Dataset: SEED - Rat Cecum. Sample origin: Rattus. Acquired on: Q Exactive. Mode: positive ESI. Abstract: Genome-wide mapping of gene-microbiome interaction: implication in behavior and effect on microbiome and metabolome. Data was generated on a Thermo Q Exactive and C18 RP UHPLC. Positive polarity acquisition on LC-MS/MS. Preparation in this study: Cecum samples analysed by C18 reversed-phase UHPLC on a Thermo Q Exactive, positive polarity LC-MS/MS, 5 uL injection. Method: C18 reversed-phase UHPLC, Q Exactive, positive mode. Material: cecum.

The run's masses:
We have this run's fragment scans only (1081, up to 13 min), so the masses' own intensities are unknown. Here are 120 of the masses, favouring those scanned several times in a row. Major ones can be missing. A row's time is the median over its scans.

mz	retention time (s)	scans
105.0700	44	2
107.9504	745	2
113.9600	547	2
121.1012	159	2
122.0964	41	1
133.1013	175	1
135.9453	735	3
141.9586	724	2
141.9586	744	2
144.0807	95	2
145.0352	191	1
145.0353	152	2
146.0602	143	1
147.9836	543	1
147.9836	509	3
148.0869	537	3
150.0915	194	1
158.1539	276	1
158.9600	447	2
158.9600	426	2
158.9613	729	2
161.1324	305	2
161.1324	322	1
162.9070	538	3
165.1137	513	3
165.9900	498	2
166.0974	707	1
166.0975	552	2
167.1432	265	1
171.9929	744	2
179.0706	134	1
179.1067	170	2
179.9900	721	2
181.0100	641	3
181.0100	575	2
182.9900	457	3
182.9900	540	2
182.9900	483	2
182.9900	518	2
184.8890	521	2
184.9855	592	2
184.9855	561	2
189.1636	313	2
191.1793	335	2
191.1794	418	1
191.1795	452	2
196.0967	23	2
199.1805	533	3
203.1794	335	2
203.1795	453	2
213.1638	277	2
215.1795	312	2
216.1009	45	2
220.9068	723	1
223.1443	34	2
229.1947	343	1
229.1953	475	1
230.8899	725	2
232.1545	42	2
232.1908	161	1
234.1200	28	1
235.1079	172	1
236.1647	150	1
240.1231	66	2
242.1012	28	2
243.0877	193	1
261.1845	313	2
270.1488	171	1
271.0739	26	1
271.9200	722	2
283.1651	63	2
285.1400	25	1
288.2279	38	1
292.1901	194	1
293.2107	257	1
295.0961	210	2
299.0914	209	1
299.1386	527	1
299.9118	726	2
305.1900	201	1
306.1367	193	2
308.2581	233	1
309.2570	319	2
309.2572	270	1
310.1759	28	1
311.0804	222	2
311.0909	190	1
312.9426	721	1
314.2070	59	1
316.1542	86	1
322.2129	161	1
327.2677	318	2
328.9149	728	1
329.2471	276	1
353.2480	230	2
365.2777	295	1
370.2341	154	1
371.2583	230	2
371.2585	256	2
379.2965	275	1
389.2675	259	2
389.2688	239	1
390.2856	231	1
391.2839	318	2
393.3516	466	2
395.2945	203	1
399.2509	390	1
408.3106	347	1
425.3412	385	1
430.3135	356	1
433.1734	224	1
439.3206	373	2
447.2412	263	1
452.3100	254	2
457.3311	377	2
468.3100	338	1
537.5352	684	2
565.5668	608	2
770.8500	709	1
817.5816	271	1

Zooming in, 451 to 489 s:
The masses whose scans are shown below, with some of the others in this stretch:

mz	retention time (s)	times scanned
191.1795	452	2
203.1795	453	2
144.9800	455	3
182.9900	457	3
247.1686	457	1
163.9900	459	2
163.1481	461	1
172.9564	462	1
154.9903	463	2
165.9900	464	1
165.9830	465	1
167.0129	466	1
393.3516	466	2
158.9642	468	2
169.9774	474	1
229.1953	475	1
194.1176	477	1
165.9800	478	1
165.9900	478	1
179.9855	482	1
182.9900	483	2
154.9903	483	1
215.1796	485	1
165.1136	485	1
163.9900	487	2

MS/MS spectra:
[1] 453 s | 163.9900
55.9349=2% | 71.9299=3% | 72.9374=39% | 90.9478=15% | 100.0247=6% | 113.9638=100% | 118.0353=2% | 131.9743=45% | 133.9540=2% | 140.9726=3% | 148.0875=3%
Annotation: Reads as inorganic or metal-containing ion. (p = 0.80)

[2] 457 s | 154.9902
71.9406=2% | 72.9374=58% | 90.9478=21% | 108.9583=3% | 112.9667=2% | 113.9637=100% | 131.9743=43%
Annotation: Reads as inorganic or metal-containing ion. (p = 0.80)

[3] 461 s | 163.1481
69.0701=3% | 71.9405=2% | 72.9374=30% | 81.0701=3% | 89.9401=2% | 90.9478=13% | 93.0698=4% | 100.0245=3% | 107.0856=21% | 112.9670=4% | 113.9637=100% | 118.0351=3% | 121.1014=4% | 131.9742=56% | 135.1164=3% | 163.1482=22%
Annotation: Ion formula C12H19+; adduct and structure open. This scan alone may not settle the call. Much of the strong signal is not assigned to this ion.

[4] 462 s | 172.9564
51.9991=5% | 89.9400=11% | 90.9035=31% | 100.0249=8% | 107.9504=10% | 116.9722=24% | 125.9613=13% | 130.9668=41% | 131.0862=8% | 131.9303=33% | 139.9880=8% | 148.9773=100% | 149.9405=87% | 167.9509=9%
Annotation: Reads as inorganic or metal-containing ion. (p = 0.80)

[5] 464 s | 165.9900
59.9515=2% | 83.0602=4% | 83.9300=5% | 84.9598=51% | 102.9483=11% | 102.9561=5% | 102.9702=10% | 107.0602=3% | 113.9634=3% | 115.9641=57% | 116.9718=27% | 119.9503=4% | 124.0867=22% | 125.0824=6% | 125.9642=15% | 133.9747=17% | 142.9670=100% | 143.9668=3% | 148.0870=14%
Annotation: Reads as inorganic or metal-containing ion. (p = 0.80)

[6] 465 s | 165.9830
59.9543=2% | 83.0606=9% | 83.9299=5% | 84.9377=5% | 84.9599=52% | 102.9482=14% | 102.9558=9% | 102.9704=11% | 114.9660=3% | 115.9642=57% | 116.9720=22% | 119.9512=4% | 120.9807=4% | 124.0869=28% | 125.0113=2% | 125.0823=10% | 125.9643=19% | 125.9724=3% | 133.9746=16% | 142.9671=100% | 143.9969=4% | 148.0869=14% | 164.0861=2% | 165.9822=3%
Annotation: Reads as inorganic or metal-containing ion. (p = 0.80)

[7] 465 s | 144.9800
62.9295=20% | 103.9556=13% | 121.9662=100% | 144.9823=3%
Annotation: Reads as inorganic or metal-containing ion. This scan alone may not settle the call. (p = 0.78)

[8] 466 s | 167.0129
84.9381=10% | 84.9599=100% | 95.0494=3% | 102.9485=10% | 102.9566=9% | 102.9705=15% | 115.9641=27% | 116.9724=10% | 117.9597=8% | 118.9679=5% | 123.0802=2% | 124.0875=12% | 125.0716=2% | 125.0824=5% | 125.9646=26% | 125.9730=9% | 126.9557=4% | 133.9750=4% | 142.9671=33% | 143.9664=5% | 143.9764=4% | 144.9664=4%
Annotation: Reads as inorganic or metal-containing ion. (p = 0.80)

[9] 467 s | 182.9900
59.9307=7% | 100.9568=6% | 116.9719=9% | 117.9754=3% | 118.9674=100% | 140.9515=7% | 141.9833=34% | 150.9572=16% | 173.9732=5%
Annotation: Reads as inorganic or metal-containing ion. (p = 0.80)

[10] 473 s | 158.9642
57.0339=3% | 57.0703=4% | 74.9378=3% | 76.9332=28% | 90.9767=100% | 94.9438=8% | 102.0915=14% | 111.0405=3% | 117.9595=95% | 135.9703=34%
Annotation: Reads as salt cluster ion. (p = 0.80)

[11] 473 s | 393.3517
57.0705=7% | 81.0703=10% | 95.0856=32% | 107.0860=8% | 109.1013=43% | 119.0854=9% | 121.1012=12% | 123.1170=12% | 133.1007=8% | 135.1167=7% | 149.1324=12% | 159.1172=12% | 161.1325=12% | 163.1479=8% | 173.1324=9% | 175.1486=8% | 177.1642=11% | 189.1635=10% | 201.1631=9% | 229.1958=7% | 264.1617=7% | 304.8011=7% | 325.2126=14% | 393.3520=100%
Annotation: Tentative composition C29H45+. (p = 0.86).
Fragment ions:
393.3520 C29H45+ precursor
229.1958 C17H25+ (C12H20 lost)
201.1631 C15H21+ (C14H24 lost)
189.1635 C14H21+
177.1642 C13H21+
175.1486 C13H19+
173.1324 C13H17+
163.1479 C12H19+
161.1325 C12H17+
159.1172 C12H15+
149.1324 C11H17+
135.1167 C10H15+
133.1007 C10H13+
123.1170 C9H15+
121.1012 C9H13+
119.0854 C9H11+
109.1013 C8H13+
107.0860 C8H11+
95.0856 C7H11+
81.0703 C6H9+
57.0705 C4H9+

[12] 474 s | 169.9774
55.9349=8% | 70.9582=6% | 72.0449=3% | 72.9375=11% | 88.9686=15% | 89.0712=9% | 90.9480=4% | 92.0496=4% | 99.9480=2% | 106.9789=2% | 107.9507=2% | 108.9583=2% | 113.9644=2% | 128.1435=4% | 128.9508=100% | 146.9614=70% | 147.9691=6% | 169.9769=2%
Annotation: Reads as inorganic or metal-containing ion. (p = 0.80)

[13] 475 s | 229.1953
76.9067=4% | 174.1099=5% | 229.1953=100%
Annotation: Tentative composition C17H25+. This scan alone may not settle the call.

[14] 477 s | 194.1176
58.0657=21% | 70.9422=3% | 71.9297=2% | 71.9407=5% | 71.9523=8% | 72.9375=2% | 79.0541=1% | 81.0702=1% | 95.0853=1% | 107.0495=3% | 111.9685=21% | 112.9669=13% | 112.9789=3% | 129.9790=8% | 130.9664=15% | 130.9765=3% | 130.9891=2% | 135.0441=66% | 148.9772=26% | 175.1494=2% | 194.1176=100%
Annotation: Likely formula C11H16NO2 ([M]+, ion C11H16NO2+).

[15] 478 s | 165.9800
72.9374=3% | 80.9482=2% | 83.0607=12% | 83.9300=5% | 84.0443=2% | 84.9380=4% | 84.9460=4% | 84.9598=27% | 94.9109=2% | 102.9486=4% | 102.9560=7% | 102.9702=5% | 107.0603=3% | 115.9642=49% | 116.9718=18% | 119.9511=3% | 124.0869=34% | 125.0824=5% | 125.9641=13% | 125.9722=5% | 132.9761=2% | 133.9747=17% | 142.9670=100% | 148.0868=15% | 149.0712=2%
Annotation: Reads as inorganic or metal-containing ion. (p = 0.80)

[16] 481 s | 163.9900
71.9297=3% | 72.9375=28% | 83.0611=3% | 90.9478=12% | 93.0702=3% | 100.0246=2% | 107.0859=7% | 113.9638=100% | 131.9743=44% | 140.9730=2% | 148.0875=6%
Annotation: Reads as inorganic or metal-containing ion. (p = 0.80)

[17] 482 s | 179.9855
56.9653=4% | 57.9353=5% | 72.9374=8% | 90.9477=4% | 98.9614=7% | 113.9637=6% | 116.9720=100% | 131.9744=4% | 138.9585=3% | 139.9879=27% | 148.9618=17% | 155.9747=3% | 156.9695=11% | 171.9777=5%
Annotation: Reads as iron adduct ion (FeC5H6N3O+). (p = 0.97)

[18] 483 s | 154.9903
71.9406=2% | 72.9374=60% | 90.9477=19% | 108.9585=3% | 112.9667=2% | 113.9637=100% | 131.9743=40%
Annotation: Reads as inorganic or metal-containing ion. (p = 0.80)

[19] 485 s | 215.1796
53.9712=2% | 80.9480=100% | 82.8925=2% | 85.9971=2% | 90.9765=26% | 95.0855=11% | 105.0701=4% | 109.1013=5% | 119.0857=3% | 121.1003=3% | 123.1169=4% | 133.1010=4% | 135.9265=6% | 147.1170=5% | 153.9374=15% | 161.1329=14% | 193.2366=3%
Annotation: Tentative composition C16H23+. This scan alone may not settle the call. Much of the strong signal is not assigned to this ion.

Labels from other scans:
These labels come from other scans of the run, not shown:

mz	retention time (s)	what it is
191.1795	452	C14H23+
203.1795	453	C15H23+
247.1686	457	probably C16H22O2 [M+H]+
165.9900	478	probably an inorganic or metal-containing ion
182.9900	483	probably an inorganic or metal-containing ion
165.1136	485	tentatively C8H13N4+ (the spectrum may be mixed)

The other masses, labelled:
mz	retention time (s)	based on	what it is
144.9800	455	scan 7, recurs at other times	probably an inorganic or metal-containing ion (perhaps background, or a peak's tail)
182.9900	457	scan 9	probably an inorganic or metal-containing ion
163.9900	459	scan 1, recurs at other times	probably an inorganic or metal-containing ion (perhaps background, or a peak's tail)
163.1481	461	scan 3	probably C12H19+ (the spectrum may be mixed)
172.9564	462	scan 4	probably an inorganic or metal-containing ion
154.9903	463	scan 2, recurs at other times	probably an inorganic or metal-containing ion (perhaps background, or a peak's tail)
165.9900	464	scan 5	probably an inorganic or metal-containing ion
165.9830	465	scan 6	probably an inorganic or metal-containing ion
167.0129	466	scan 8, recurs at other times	probably an inorganic or metal-containing ion (perhaps background, or a peak's tail)
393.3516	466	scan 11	tentatively C29H45+
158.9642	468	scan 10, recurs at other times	probably a salt cluster ion (perhaps background, or a peak's tail)
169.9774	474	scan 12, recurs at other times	probably an inorganic or metal-containing ion (perhaps background, or a peak's tail)
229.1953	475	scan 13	tentatively C17H25+
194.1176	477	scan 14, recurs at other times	probably C11H16NO2 [M]+ (perhaps background, or a peak's tail)
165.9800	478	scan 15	probably an inorganic or metal-containing ion
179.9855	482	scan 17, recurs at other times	probably an iron adduct ion (perhaps background, or a peak's tail)
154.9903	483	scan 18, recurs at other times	probably an inorganic or metal-containing ion (perhaps background, or a peak's tail)
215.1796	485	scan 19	tentatively C16H23+ (the spectrum may be mixed)
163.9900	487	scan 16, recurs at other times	probably an inorganic or metal-containing ion (perhaps background, or a peak's tail)